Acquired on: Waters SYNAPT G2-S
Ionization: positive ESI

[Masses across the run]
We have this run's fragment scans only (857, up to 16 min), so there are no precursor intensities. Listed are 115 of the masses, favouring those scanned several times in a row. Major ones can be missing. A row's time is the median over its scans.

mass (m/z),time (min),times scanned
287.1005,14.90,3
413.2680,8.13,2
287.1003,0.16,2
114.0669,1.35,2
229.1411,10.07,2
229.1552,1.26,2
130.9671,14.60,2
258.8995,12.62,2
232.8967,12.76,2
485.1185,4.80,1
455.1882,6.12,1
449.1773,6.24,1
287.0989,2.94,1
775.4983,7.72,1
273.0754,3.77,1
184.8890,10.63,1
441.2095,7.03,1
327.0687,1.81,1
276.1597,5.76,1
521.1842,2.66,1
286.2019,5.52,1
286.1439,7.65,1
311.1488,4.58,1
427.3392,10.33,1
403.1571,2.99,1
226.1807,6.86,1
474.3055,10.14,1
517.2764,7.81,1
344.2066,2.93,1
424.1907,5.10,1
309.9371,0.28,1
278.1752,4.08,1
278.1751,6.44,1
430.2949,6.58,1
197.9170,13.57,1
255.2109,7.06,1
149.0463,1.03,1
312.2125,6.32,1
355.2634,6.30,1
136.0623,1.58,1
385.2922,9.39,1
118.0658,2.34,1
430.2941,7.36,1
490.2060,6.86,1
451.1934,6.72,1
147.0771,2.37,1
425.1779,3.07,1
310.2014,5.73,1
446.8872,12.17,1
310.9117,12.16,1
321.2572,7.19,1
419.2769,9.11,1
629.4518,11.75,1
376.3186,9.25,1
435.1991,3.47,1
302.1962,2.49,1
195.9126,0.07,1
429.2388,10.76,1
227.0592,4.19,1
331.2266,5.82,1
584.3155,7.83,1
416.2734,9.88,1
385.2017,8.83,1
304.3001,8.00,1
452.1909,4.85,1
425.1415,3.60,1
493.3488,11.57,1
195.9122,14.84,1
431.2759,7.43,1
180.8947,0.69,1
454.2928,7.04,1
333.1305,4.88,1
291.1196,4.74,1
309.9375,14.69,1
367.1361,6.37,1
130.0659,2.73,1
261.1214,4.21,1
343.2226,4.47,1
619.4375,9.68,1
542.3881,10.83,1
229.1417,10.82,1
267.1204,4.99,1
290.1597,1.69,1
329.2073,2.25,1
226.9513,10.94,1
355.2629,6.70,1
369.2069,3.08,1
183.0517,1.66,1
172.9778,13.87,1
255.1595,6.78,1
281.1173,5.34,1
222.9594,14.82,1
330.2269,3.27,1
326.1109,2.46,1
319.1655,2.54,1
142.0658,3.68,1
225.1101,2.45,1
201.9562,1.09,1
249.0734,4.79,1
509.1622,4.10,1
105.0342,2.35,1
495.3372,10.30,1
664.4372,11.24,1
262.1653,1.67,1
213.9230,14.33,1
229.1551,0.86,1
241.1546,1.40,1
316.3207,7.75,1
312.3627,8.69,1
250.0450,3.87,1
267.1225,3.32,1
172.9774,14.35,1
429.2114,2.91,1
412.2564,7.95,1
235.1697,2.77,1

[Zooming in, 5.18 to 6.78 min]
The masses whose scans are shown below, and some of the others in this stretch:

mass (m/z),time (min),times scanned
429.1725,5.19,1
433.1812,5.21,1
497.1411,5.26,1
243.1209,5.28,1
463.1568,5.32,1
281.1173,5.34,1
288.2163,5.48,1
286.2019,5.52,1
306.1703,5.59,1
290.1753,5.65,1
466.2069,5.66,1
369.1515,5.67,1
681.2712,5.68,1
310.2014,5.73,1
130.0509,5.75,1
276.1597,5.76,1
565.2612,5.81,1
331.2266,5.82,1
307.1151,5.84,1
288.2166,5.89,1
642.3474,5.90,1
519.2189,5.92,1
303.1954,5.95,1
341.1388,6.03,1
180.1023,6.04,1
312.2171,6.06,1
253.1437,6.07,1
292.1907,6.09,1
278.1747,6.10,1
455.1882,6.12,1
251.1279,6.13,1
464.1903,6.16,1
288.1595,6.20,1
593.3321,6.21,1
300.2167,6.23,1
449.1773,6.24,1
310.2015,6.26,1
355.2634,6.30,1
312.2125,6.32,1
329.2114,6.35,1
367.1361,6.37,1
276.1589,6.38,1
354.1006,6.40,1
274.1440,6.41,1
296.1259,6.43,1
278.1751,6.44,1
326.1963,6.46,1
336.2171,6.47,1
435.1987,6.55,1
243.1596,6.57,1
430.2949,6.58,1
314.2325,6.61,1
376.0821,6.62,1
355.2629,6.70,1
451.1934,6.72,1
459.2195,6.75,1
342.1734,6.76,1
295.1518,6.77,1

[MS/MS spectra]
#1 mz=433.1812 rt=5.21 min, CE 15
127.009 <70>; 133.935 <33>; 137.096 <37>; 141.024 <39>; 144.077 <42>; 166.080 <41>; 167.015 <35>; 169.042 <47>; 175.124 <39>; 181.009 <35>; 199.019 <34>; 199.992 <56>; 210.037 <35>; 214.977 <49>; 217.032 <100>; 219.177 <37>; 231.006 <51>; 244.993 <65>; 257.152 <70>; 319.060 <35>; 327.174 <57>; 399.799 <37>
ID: Neutral losses: C6H8O6 to 257.152. No formula scored well. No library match.

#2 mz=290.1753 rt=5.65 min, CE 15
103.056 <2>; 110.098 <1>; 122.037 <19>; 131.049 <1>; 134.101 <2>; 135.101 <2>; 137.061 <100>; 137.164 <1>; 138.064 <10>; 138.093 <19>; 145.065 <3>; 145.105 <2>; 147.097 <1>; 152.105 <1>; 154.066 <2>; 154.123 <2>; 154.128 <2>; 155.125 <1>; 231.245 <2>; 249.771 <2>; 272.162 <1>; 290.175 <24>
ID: Composition C17H24NO3+; not identified further. (p = 0.99).
Fragment ions: 290.175 precursor | 137.061 C8H9O2+

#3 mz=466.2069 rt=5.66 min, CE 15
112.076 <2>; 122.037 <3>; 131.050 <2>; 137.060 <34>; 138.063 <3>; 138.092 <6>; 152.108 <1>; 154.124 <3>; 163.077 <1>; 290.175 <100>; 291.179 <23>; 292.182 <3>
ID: Likely formula C23H31NO9 ([M+H]+, ion C23H32NO9+). (p = 0.95). Class: Organooxygen compounds.
Fragment ions: 290.175 C17H24NO3+ | 138.092 C8H12NO+ | 137.060 C8H9O2+
Ranked candidates for C23H31NO9 [M+H]+: 0.19 COc1cc(CCC=CC(=O)N2CCCCC2)ccc1OC1OC(C(=O)O)C(O)C(O)C1O (in silico) | 0.81 none of these

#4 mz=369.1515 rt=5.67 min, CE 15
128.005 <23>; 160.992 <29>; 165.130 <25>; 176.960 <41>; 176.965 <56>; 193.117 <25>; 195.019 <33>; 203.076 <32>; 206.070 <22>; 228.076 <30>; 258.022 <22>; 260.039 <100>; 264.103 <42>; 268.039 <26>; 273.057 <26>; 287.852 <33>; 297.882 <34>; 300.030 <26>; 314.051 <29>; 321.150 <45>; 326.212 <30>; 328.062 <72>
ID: Neutral losses: CH4S to 321.150. No formula scored well. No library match.

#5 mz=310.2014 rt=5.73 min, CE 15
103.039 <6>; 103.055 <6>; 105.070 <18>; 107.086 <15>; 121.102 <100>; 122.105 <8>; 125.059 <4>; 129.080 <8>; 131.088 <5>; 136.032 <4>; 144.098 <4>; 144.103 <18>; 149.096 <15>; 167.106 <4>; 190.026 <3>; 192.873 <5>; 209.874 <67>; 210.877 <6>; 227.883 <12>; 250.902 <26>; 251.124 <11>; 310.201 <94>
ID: A weak lead: CAR 10:3, C17H27NO4, [M+H]+. (p = 0.52).
Fragment ions: 310.201 precursor | 167.106 C10H15O2+ | 149.096 C10H13O+ | 144.103 C7H14NO2+ | 125.059 C7H9O2+ | 121.102 C9H13+ | 107.086 C8H11+ | 105.070 C8H9+ | 103.055 C8H7+ | 103.039 C4H7O3+

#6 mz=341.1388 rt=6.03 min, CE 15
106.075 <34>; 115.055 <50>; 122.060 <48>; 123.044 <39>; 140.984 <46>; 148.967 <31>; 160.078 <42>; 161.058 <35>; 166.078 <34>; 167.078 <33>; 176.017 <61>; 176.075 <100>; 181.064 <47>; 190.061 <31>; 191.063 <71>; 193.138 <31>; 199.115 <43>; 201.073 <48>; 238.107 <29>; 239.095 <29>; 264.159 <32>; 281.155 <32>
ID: By mass alone: 115.055 C9H7+. No formula scored well. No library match.

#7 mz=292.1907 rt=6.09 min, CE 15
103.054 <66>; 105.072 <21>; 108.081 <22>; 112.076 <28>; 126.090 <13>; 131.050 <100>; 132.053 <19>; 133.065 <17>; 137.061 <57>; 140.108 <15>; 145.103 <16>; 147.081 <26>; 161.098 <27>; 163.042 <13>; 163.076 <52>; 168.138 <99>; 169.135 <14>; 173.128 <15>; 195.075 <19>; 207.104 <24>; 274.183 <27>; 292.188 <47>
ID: Likely formula C17H25NO3 ([M+H]+, ion C17H26NO3+). (p = 0.96).
Fragment ions: 292.188 precursor | 274.183 C17H24NO2+ loss of H2O | 168.138 C10H18NO+ | 163.076 C10H11O2+ | 147.081 C10H11O+ | 145.103 C11H13+ | 140.108 C8H14NO+ | 137.061 C8H9O2+ | 133.065 C9H9O+ | 131.050 C9H7O+ | 126.090 C7H12NO+ | 112.076 C6H10NO+ | 108.081 C7H10N+ | 103.054 C8H7+
Ranked candidates for C17H25NO3 [M+H]+: 0.23 COc1cc(CCCCC(=O)N2CCCCC2)ccc1O (in silico) | 0.77 none of these

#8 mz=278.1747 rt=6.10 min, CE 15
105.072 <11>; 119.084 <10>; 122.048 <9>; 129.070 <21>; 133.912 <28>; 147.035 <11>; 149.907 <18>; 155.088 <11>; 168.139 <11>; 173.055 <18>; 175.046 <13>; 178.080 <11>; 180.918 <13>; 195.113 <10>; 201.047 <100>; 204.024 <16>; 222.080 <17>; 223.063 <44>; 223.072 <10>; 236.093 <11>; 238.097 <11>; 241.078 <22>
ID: Ion formula probably C16H24NO3+. This scan alone may not settle the call. Much of the strong signal is not assigned to this ion.

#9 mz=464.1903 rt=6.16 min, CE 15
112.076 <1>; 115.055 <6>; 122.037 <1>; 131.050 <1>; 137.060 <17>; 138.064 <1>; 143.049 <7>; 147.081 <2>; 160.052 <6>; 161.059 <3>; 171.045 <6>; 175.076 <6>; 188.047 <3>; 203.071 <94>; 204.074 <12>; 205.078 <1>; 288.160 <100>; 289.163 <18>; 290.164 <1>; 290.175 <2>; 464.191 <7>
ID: Likely formula C23H29NO9 ([M+H]+, ion C23H30NO9+). (p = 0.97).
Fragment ions: 464.191 precursor | 288.160 C17H22NO3+ | 203.071 C12H11O3+ | 175.076 C11H11O2+ | 171.045 C11H7O2+ | 143.049 C10H7O+ | 137.060 C8H9O2+ | 115.055 C9H7+
Ranked candidates for C23H29NO9 [M+H]+: 0.21 COc1cc(C=CC=CC(=O)N2CCCCC2)ccc1OC1OC(C(=O)O)C(O)C(O)C1O (in silico) | 0.03 COc1ccc(C=CC=CC(=O)N2CCCCC2)cc1OC1OC(C(=O)O)C(O)C(O)C1O (in silico) | 0.76 none of these

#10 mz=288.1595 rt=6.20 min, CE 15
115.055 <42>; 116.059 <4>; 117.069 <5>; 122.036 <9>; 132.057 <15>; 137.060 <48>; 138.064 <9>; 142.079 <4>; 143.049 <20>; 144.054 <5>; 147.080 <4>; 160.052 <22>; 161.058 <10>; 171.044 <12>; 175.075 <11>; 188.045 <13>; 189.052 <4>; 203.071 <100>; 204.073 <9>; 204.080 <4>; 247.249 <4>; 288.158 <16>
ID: Composition C17H22NO3+; not identified further. (p = 1.00). Class: Phenols.
Fragment ions: 288.158 precursor | 203.071 C12H11O3+ loss of C5H11N | 175.075 C11H11O2+ | 171.044 C11H7O2+ | 143.049 C10H7O+ | 137.060 C8H9O2+ | 117.069 C9H9+ | 115.055 C9H7+

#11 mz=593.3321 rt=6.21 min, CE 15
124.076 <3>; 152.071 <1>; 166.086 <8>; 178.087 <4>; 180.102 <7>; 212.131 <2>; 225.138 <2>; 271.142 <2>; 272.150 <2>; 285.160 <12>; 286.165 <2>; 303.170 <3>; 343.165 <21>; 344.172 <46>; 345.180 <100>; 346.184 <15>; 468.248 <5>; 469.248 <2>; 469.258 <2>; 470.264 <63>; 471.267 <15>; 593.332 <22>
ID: Likely formula C33H44N4O6 ([M+H]+, ion C33H45N4O6+). (p = 0.98).
Fragment ions: 593.332 precursor | 470.264 C26H36N3O5+ | 468.248 C26H34N3O5+ | 345.180 C19H25N2O4+ | 343.165 C19H23N2O4+ | 285.160 C17H21N2O2+ | 180.102 C10H14NO2+ | 166.086 C9H12NO2+
Ranked candidates for C33H44N4O6 [M+H]+: 0.49 Urobilinogen, CCC1=C(C)C(Cc2[nH]c(Cc3[nH]c(CC4NC(=O)C(C)=C4CC)c(C)c3CCC(=O)O)c(CCC(=O)O)c2C)NC1=O | 0.03 CCC1=C(C)C(Cc2[nH]c(Cc3[nH]c(CC4NC(=O)C(CC)=C4C)c(C)c3CCC(=O)O)c(CCC(=O)O)c2C)NC1=O | 0.03 CCC=C(C)C(Cc1[nH]c(C=C2N=C(CC3NC(=O)C(C)=C3CC)C(C)=C2CCC(=O)O)c(CCC(=O)O)c1C)NC=O | 0.45 none of these

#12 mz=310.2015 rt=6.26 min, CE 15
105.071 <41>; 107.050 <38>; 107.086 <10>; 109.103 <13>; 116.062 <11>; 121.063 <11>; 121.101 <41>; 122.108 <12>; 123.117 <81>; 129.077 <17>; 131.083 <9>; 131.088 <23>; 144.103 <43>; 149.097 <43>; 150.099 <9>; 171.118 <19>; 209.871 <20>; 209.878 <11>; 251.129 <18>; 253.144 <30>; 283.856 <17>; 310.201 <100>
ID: Ion formula probably C17H28NO4+. (p = 0.63).
Fragment ions: 310.201 precursor | 253.144 C14H21O4+ loss of C3H7N | 251.129 C14H19O4+ loss of C3H9N | 149.097 C10H13O+ | 144.103 C7H14NO2+ | 123.117 C9H15+ | 121.101 C9H13+ | 109.103 C8H13+ | 107.086 C8H11+ | 107.050 C7H7O+ | 105.071 C8H9+

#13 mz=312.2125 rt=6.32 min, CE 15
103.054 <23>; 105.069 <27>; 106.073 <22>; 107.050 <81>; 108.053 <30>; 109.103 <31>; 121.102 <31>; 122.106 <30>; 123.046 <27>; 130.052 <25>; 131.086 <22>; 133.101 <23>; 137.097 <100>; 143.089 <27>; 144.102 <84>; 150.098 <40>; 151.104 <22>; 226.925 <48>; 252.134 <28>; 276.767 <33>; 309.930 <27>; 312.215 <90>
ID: By mass alone: 121.102 C9H13+, 107.050 C7H7O+, 103.054 C8H7+. No formula scored well. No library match.

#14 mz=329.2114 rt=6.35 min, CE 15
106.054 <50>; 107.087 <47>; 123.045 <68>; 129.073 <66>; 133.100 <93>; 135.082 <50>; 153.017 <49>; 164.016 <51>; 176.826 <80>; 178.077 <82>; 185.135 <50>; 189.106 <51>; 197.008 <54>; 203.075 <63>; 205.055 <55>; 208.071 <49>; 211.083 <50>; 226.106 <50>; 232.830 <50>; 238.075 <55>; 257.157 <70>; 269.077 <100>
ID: Ion formula probably C21H29O3+. Much of the strong signal is not assigned to this ion.

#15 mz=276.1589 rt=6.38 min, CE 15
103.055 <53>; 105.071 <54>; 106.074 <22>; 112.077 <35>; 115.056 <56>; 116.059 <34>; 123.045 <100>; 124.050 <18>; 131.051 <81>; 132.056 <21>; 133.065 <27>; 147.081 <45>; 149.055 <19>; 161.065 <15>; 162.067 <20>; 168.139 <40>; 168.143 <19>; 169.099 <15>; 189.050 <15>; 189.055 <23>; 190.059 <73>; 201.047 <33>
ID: Ion formula probably C16H22NO3+. (p = 0.87).
Fragment ions: 189.055 C11H9O3+ loss of C5H13N | 168.139 C10H18NO+ | 147.081 C10H11O+ | 133.065 C9H9O+ | 131.051 C9H7O+ | 123.045 C7H7O2+ | 115.056 C9H7+ | 112.077 C6H10NO+ | 105.071 C8H9+ | 103.055 C8H7+
Ranked candidates for C16H21NO3 [M+H]+: 0.25 rolipram, COc1ccc(C2CNC(=O)C2)cc1OC1CCCC1 | 0.05 COc1ccc2oc(C(=O)NCCC(C)C)c(C)c2c1 | 0.70 none of these

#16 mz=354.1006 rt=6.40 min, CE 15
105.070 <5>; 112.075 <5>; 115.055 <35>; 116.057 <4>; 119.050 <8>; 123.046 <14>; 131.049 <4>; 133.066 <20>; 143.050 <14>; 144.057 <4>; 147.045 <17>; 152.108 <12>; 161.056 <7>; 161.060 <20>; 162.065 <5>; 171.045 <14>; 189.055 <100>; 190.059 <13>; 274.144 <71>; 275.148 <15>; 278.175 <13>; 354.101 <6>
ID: Likely formula C16H19NO6S ([M+H]+, ion C16H20NO6S+). (p = 0.97).
Fragment ions: 354.101 precursor | 274.144 C16H20NO3+ loss of SO3 | 189.055 C11H9O3+ | 171.045 C11H7O2+ | 161.060 C10H9O2+ | 152.108 C9H14NO+ | 147.045 C9H7O2+ | 143.050 C10H7O+ | 133.066 C9H9O+ | 119.050 C8H7O+ | 115.055 C9H7+ | 112.075 C6H10NO+ | 105.070 C8H9+
Ranked candidates for C16H19NO6S [M+H]+: 0.08 O=C(C=CC=Cc1ccc(O)c(OS(=O)(=O)O)c1)N1CCCCC1 (in silico) | 0.07 O=C(C=CC=Cc1ccc(OS(=O)(=O)O)c(O)c1)N1CCCCC1 (in silico) | 0.85 none of these

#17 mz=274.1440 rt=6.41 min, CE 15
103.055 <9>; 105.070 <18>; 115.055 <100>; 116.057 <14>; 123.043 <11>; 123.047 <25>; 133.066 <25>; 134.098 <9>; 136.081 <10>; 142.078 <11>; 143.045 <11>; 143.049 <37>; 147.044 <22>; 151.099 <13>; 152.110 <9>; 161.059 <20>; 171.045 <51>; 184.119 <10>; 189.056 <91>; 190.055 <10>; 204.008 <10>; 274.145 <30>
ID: Tentatively O=C(C=CC=Cc1ccc(O)c(O)c1)N1CCCCC1 (C16H19NO3, [M+H]+). (p = 0.59).
Fragment ions: 274.145 precursor | 189.056 C11H9O3+ loss of C5H11N | 171.045 C11H7O2+ | 161.059 C10H9O2+ | 147.044 C9H7O2+ | 143.049 C10H7O+ | 133.066 C9H9O+ | 123.043 C7H7O2+ | 115.055 C9H7+ | 105.070 C8H9+ | 103.055 C8H7+
Ranked candidates for C16H19NO3 [M+H]+: 0.59 O=C(C=CC=Cc1ccc(O)c(O)c1)N1CCCCC1 | 0.03 O=C(C=CC=Cc1cccc(O)c1O)N1CCCCC1 (in silico) | 0.38 none of these

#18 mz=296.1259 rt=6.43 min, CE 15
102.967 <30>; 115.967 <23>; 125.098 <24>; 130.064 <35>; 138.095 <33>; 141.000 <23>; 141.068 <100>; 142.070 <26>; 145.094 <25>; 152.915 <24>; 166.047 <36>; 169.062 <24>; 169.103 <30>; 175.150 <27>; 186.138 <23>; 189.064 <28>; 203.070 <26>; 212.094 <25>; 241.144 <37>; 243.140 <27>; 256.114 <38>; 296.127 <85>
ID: Appears at about the same time as scan 17, and the two masses fit one molecule, C16H19NO3, as [M+H]+ there and [M+Na]+ here. That would make the ion C16H19NNaO3+.

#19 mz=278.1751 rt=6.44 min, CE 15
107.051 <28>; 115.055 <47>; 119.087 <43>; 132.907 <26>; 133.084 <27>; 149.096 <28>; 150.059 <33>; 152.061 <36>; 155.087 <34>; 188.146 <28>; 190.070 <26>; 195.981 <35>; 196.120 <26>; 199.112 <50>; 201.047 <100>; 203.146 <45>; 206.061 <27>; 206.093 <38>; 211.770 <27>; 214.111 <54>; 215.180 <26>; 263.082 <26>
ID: Ion formula probably C16H24NO3+. Much of the strong signal is not assigned to this ion.

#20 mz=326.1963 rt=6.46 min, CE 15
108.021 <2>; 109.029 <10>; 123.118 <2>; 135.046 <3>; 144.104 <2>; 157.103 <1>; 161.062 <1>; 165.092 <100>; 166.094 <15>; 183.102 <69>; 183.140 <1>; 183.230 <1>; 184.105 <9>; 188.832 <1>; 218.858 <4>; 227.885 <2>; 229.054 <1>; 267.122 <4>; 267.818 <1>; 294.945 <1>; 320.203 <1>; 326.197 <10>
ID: Ion formula probably C17H28NO5+. (p = 0.88).
Fragment ions: 326.197 precursor | 267.122 C14H19O5+ loss of C3H9N | 183.102 C10H15O3+ | 165.092 C10H13O2+ | 109.029 C6H5O2+

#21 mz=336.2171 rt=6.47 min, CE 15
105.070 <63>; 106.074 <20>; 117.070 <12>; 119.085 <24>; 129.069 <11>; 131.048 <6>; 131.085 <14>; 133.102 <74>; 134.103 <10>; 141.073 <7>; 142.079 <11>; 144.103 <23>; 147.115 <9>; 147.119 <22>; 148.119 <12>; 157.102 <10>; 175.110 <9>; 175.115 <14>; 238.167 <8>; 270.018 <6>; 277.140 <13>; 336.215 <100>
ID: Ion formula probably C19H30NO4+. (p = 0.67).
Fragment ions: 336.215 precursor | 157.102 C12H13+ | 144.103 C7H14NO2+ | 133.102 C10H13+ | 131.085 C10H11+ | 131.048 C9H7O+ | 129.069 C10H9+ | 119.085 C9H11+ | 117.070 C9H9+ | 105.070 C8H9+

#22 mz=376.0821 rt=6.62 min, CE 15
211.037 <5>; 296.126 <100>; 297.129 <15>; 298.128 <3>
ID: Likely formula C16H19NO6S ([M+Na]+, ion C16H19NNaO6S+). This ion alone may not settle the call. (p = 0.93).
Fragment ions: 296.126 C16H19NNaO3+ loss of SO3 | 211.037 C11H8NaO3+

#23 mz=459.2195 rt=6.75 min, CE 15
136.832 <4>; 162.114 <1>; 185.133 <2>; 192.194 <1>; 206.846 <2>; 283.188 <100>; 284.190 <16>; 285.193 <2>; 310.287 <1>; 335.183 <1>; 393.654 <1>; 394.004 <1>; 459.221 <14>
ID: Likely formula C20H36O10 ([M+Na]+, ion C20H36NaO10+). (p = 0.97).
Fragment ions: 459.221 precursor | 283.188 C14H28NaO4+

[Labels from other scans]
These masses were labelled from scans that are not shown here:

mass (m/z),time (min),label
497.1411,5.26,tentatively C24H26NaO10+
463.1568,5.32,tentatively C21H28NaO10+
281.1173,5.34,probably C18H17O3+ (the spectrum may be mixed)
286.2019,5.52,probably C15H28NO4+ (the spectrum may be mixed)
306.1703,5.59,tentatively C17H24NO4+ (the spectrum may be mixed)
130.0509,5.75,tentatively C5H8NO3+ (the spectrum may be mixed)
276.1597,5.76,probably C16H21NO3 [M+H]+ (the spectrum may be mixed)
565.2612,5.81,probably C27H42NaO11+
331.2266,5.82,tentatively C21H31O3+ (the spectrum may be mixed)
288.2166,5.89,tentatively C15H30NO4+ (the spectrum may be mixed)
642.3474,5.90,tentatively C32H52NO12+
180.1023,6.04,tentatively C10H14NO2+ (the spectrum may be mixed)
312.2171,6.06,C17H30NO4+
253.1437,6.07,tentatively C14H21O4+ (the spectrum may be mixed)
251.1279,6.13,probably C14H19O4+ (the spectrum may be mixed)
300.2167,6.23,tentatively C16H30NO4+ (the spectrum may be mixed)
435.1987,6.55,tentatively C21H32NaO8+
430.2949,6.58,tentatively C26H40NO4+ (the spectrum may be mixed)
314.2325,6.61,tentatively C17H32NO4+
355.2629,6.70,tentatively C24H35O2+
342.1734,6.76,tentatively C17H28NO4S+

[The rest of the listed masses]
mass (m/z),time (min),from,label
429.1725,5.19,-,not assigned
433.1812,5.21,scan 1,not assigned
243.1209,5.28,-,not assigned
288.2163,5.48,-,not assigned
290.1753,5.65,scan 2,C17H24NO3+
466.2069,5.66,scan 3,probably C23H31NO9 [M+H]+
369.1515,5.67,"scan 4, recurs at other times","not assigned (perhaps background, or a peak's tail)"
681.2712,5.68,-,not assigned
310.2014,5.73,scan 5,"tentatively CAR 10:3, C17H27NO4 [M+H]+"
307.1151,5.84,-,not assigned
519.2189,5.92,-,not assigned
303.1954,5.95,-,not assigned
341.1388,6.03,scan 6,not assigned
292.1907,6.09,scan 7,probably C17H25NO3 [M+H]+
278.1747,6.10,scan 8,tentatively C16H24NO3+ (the spectrum may be mixed)
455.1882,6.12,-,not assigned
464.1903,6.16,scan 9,probably C23H29NO9 [M+H]+
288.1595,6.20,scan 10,C17H22NO3+
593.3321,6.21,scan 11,probably C33H44N4O6 [M+H]+
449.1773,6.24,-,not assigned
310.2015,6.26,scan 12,tentatively C17H28NO4+
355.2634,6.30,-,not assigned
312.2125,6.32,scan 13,not assigned
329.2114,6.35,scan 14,tentatively C21H29O3+ (the spectrum may be mixed)
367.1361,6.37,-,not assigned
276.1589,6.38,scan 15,tentatively C16H22NO3+
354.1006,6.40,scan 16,probably C16H19NO6S [M+H]+
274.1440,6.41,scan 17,"tentatively O=C(C=CC=Cc1ccc(O)c(O)c1)N1CCCCC1, C16H19NO3 [M+H]+"
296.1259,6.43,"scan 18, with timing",probably [M+Na]+ of the molecule that gives 274.1440 (tentatively O=C(C=CC=Cc1ccc(O)c(O)c1)N1CCCCC1)
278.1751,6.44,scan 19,tentatively C16H24NO3+ (the spectrum may be mixed)
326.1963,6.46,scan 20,tentatively C17H28NO5+
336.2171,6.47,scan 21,tentatively C19H30NO4+
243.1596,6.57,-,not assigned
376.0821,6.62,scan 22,probably C16H19NO6S [M+Na]+
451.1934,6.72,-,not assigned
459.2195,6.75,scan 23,probably C20H36O10 [M+Na]+
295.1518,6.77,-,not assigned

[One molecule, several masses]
- At 6.41 min, 2 masses probably come from one molecule, tentatively O=C(C=CC=Cc1ccc(O)c(O)c1)N1CCCCC1 (C16H19NO3): 274.1440 [M+H]+ and 296.1259 [M+Na]+.